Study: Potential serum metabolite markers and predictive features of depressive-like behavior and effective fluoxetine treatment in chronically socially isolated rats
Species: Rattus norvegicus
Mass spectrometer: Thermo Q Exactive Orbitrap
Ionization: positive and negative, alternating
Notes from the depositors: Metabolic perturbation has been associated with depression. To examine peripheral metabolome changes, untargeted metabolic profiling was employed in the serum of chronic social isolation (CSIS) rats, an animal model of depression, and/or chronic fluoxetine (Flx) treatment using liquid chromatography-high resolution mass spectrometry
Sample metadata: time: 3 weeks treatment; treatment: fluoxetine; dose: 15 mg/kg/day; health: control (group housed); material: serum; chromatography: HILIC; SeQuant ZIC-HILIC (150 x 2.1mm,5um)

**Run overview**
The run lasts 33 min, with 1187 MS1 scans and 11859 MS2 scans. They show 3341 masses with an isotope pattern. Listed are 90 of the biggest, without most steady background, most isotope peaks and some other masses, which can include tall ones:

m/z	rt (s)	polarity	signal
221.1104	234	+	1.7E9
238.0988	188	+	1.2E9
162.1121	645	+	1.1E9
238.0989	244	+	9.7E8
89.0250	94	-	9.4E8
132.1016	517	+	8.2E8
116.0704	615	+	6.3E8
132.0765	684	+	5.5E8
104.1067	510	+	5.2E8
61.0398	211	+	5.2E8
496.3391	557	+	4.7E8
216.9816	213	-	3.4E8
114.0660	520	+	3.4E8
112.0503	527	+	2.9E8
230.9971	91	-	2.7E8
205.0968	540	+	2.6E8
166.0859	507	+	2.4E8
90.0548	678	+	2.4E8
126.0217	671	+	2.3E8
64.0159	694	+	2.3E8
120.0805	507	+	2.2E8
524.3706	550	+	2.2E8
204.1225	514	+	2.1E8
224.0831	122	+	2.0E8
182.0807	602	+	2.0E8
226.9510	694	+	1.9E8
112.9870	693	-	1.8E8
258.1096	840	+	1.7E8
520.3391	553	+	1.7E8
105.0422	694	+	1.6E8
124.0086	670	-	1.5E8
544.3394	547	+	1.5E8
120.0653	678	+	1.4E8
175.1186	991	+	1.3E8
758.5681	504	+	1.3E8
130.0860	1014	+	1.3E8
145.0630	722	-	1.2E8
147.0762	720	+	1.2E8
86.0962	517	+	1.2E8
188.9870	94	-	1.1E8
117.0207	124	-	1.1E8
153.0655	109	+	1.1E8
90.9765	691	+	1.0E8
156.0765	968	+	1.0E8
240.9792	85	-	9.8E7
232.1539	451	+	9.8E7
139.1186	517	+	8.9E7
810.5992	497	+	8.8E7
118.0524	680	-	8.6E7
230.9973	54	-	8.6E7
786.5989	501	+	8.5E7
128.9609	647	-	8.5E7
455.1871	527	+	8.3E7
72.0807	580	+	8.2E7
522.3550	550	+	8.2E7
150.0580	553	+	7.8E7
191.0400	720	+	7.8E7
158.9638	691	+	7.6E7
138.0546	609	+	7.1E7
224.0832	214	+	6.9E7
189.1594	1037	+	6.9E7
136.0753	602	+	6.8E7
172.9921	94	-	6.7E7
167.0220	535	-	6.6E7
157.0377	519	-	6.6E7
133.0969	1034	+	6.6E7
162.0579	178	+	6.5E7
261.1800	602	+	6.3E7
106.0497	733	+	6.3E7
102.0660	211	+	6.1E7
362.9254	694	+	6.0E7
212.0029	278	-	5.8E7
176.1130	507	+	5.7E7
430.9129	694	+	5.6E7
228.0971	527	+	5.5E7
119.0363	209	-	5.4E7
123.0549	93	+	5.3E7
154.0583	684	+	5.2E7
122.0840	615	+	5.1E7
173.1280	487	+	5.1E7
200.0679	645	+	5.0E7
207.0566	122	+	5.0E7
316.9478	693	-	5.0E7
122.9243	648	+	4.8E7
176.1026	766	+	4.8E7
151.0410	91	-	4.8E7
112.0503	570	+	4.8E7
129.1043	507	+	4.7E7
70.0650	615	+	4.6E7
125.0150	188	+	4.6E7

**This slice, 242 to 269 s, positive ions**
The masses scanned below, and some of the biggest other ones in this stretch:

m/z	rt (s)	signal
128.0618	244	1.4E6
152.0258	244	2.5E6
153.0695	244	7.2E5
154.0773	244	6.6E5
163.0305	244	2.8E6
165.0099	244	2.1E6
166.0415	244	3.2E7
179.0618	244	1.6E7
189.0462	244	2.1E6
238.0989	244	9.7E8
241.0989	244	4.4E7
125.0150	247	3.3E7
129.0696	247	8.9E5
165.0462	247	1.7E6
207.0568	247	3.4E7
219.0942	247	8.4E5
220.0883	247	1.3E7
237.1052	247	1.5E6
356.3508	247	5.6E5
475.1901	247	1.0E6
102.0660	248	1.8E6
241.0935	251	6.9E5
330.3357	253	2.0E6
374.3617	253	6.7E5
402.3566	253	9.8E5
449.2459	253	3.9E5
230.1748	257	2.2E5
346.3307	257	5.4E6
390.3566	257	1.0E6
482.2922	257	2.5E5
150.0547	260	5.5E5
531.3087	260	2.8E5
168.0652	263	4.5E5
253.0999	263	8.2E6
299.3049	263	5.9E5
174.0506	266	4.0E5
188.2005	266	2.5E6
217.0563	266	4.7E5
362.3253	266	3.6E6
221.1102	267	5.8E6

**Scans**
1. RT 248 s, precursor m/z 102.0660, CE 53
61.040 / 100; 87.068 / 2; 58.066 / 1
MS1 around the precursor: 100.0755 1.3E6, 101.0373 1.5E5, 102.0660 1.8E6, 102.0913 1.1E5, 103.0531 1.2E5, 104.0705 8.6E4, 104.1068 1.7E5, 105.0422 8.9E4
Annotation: Ion formula C3H8N3O+; adduct and structure open. Estimated probability 1.00.

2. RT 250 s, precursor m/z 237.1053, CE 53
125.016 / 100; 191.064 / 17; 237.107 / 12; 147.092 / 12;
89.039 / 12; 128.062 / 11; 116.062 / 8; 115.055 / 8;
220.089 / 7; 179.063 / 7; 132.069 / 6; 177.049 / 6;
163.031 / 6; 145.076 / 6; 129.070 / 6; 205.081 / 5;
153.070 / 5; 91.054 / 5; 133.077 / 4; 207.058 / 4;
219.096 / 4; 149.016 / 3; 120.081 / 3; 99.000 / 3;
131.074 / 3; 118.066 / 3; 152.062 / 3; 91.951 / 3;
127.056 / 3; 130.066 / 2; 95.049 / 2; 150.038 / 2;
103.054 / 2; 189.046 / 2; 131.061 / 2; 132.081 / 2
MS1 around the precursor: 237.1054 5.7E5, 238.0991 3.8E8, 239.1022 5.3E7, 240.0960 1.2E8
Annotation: Mass differences fit C2H6O to 191.064.

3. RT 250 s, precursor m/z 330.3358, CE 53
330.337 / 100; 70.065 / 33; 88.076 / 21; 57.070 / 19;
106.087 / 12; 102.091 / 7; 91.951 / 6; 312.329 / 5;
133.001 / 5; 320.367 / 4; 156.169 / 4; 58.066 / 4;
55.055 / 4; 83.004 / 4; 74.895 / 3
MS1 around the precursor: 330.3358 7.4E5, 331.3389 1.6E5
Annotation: Ion formula C20H44NO2+; adduct and structure open. Estimated probability 1.00.
Annotated peaks: 330.337 C20H44NO2+ (precursor); 57.070 C4H9+; 55.055 C4H7+

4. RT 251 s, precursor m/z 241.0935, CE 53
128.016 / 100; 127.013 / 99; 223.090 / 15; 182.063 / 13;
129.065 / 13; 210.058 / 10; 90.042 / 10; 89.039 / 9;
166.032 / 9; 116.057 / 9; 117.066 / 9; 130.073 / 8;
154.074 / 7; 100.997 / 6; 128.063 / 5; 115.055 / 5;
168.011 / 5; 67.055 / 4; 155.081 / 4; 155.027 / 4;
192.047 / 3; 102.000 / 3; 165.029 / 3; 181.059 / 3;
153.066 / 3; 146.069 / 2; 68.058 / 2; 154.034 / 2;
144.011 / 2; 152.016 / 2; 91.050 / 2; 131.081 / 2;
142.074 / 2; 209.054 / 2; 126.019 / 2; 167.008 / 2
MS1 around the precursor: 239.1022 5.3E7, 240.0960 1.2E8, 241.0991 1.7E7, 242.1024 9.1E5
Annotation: No annotation. The spectrum may be mixed.

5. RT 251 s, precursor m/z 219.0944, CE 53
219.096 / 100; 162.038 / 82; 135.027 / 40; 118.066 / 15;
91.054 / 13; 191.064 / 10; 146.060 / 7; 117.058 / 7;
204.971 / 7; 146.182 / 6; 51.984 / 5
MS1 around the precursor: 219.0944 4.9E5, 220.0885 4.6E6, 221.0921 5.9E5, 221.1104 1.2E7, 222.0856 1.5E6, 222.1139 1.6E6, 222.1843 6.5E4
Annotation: C12H15N2S+; most likely C12H14N2S as [M+H]+. No structure assigned. Estimated probability 0.96.
Annotated peaks: 219.096 C12H15N2S+ (precursor); 191.064 C10H11N2S+ (C2H4 lost); 162.038 C9H8NS+ (C3H7N lost); 135.027 C8H7S+ (C4H8N2 lost); 118.066 C8H8N+; 91.054 C7H7+

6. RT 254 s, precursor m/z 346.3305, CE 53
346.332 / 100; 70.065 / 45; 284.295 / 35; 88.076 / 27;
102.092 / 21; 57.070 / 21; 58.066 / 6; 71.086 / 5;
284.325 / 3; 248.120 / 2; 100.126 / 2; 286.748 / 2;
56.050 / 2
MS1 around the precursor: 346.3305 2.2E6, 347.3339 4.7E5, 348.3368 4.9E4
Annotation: Ion formula C20H44NO3+; adduct and structure open. Estimated probability 1.00.
Annotated peaks: 346.332 C20H44NO3+ (precursor); 284.295 C18H38NO+ (C2H6O2 lost); 102.092 C5H12NO+; 88.076 C4H10NO+; 71.086 C5H11+; 70.065 C4H8N+; 58.066 C3H8N+; 57.070 C4H9+

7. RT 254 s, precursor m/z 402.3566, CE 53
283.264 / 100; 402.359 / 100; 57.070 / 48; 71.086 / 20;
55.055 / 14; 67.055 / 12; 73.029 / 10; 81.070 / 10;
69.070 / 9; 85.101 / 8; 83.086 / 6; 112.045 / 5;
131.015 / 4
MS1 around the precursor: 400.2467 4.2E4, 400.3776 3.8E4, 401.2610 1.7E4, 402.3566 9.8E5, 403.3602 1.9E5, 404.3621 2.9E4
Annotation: Ion formula C23H48NO4+; adduct and structure open. Estimated probability 0.99.
Annotated peaks: 402.359 C23H48NO4+ (precursor); 283.264 C18H35O2+; 85.101 C6H13+; 83.086 C6H11+; 81.070 C6H9+; 73.029 C3H5O2+; 71.086 C5H11+; 69.070 C5H9+; 67.055 C5H7+; 57.070 C4H9+; 55.055 C4H7+

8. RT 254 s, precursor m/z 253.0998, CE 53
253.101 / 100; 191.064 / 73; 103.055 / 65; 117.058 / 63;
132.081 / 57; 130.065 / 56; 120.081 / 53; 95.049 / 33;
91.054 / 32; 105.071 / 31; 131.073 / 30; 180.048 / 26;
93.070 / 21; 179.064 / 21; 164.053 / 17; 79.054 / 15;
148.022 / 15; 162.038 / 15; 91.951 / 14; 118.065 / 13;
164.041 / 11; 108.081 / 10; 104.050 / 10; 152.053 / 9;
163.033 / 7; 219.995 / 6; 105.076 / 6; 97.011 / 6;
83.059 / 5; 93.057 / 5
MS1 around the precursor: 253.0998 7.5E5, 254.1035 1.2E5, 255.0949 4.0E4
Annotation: C12H17N2O2S+; most likely C12H16N2O2S as [M+H]+. No structure assigned. Estimated probability 0.92.
Annotated peaks: 253.101 C12H17N2O2S+ (precursor); 191.064 C10H11N2S+ (C2H6O2 lost); 180.048 C9H10NOS+ (C3H7NO lost); 179.064 C9H11N2S+ (C3H6O2 lost); 164.053 C9H10NS+ (C3H7NO2 lost); 164.041 C8H8N2S+•; 163.033 C8H7N2S+ (C4H10O2 lost); 162.038 C9H8NS+ (C3H9NO2 lost); 152.053 C8H10NS+; 148.022 C8H6NS+; 132.081 C9H10N+; 131.073 C9H9N+•; 130.065 C9H8N+; 120.081 C8H10N+; 118.065 C8H8N+; 117.058 C8H7N+•; 108.081 C7H10N+; 105.071 C8H9+; 104.050 C7H6N+; 103.055 C8H7+; 97.011 C5H5S+; 95.049 C6H7O+; 93.070 C7H9+; 91.054 C7H7+; 79.054 C6H7+

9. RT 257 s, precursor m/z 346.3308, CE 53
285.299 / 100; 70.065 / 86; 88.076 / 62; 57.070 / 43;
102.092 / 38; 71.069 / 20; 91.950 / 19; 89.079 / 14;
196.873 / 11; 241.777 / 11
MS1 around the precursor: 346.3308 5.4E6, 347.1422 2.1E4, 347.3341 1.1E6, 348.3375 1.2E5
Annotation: Ion formula C20H44NO3+; adduct and structure open. Estimated probability 0.99.
Annotated peaks: 57.070 C4H9+

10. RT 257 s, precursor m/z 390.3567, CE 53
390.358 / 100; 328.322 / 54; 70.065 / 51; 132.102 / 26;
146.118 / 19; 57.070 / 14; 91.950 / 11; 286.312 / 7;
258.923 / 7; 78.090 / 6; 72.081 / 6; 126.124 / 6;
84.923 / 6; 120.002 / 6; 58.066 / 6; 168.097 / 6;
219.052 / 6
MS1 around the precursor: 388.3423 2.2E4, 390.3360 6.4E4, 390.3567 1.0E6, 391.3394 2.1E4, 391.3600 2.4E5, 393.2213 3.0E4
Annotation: Ion formula probably C22H48NO4+. Estimated probability 0.65.
Annotated peaks: 390.358 C22H48NO4+ (precursor); 328.322 C20H42NO2+ (C2H6O2 lost); 286.312 C18H40NO+; 146.118 C7H16NO2+; 132.102 C6H14NO2+; 72.081 C4H10N+; 70.065 C4H8N+; 58.066 C3H8N+; 57.070 C4H9+

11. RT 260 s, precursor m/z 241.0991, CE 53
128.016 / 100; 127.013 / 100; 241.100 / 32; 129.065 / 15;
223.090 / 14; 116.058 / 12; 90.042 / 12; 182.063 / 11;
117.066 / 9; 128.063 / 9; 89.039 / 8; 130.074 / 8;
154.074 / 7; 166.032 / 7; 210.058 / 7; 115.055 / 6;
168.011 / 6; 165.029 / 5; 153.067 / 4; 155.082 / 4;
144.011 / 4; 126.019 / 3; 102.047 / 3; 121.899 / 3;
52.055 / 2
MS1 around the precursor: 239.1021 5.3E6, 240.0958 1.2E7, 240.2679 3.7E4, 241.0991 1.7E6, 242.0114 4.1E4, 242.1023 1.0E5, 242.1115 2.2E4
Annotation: Ion formula probably C11H15N2O4+. The selected precursor is its M+2 isotope peak.

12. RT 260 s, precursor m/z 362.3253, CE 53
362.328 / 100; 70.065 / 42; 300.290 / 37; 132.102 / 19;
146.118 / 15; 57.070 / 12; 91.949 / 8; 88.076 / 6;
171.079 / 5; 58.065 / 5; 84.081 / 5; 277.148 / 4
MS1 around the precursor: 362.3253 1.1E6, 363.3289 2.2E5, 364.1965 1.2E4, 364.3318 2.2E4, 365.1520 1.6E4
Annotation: Ion formula C20H44NO4+; adduct and structure open. Estimated probability 0.93. Likely class: Organonitrogen compounds.
Annotated peaks: 362.328 C20H44NO4+ (precursor); 300.290 C18H38NO2+ (C2H6O2 lost); 146.118 C7H16NO2+; 132.102 C6H14NO2+; 88.076 C4H10NO+; 84.081 C5H10N+; 70.065 C4H8N+; 58.065 C3H8N+; 57.070 C4H9+

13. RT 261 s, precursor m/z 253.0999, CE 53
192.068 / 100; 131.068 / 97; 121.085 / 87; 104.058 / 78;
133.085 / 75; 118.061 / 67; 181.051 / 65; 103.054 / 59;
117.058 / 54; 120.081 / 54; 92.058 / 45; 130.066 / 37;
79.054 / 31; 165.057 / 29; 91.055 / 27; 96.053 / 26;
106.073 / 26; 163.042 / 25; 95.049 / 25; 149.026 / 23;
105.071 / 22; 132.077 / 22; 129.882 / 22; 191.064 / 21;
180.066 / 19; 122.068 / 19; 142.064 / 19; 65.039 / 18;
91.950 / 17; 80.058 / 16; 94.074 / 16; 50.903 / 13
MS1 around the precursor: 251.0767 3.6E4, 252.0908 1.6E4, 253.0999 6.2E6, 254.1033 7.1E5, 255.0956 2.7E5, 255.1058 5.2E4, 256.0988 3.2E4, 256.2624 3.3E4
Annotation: Ion formula C12H17N2O2S+; adduct and structure open. This scan alone may not settle the call. Some main peaks are unassigned, so the spectrum may be mixed.

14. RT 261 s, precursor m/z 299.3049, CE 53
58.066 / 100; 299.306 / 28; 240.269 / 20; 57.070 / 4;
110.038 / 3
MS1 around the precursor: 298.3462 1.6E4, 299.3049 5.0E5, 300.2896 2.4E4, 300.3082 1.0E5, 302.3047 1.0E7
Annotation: Ion formula C18H39N2O+; adduct and structure open. Estimated probability 0.99.
Annotated peaks: 299.306 C18H39N2O+ (precursor); 240.269 C16H34N+ (C2H5NO lost); 58.066 C3H8N+

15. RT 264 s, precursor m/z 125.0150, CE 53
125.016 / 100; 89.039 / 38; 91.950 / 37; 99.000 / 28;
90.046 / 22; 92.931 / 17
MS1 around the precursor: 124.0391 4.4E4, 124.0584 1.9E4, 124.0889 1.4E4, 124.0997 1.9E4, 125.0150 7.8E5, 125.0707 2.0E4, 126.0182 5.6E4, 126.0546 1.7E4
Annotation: C7H6Cl+; most likely C7H5Cl as [M+H]+. No structure assigned. Estimated probability 0.71.
Annotated peaks: 125.016 C7H6Cl+ (precursor); 99.000 C5H4Cl+ (C2H2 lost); 90.046 C7H6+•; 89.039 C7H5+ (HCl lost)

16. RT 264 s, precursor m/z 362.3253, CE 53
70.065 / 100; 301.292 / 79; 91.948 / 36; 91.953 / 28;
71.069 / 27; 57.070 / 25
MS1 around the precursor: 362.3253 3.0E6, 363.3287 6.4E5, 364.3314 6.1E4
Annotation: Ion formula C20H44NO4+; adduct and structure open. This scan alone may not settle the call. Some main peaks are unassigned, so the spectrum may be mixed.

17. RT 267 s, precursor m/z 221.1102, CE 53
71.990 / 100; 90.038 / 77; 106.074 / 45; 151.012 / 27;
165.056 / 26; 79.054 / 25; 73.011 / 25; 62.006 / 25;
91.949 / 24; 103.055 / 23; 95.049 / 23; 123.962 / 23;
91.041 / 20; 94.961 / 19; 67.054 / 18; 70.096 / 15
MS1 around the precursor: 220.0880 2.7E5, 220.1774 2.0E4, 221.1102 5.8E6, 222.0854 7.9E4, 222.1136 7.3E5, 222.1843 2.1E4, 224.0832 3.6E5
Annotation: Likely Xylazine, Cc1cccc(C)c1NC1=NCCCS1 (C12H16N2S, [M+H]+). Estimated probability 0.86.
Candidates for C12H16N2S [M+H]+, with the chance of each: Xylazine, Cc1cccc(C)c1NC1=NCCCS1 (86%); none of these (14%)
Annotated peaks: 103.055 C8H7+; 90.038 C3H8NS+; 79.054 C6H7+; 73.011 C3H5S+; 71.990 C2H2NS+; 67.054 C5H7+; 62.006 CH4NS+

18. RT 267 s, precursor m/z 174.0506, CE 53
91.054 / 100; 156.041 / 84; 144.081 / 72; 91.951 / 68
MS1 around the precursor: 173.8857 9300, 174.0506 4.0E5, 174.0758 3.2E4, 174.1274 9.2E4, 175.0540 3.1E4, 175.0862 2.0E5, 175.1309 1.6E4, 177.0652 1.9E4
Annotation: Ion formula probably C5H8N3O4+. Some main peaks are unassigned, so the spectrum may be mixed.

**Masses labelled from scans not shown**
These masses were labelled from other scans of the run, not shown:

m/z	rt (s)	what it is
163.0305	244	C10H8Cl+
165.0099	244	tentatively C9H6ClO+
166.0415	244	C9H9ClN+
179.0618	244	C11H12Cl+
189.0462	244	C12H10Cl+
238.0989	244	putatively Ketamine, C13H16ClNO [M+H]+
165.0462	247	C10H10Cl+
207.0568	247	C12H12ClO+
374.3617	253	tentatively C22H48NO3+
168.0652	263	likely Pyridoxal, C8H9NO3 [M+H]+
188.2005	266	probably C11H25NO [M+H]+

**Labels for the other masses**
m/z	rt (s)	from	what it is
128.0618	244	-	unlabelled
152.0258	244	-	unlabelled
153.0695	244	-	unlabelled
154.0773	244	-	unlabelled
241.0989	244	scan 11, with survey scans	probably an isotope peak of 238.0989
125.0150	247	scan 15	probably C7H5Cl [M+H]+
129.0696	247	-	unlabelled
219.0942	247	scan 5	probably C12H14N2S [M+H]+
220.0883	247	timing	probably [M+H-H2O]+ of the molecule that gives 238.0989 (putatively Ketamine)
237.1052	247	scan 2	unlabelled
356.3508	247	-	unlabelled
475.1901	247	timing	probably [2M+H]+ of the molecule that gives 238.0989 (putatively Ketamine)
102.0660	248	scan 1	C3H8N3O+
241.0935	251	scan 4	unlabelled
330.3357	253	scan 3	C20H44NO2+
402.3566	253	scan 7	C23H48NO4+
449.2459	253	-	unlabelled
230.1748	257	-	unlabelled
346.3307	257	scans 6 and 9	C20H44NO3+
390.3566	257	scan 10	tentatively C22H48NO4+
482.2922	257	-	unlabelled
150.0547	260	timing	probably [M+H-H2O]+ of the molecule that gives 168.0652 (likely Pyridoxal)
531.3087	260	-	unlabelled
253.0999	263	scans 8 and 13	probably C12H16N2O2S [M+H]+
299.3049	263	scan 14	C18H39N2O+
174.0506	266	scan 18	tentatively C5H8N3O4+ (the spectrum may be mixed)
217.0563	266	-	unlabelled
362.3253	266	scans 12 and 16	C20H44NO4+
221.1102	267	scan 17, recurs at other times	likely Xylazine, C12H16N2S [M+H]+ (perhaps background, or a peak's tail)

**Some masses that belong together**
- At 244 s, 3 masses probably come from one molecule, putatively Ketamine (C13H16ClNO): 238.0989 [M+H]+, 220.0883 [M+H-H2O]+ and 475.1901 [2M+H]+.
- At 263 s, 2 masses probably come from one molecule, likely Pyridoxal (C8H9NO3): 168.0652 [M+H]+ and 150.0547 [M+H-H2O]+.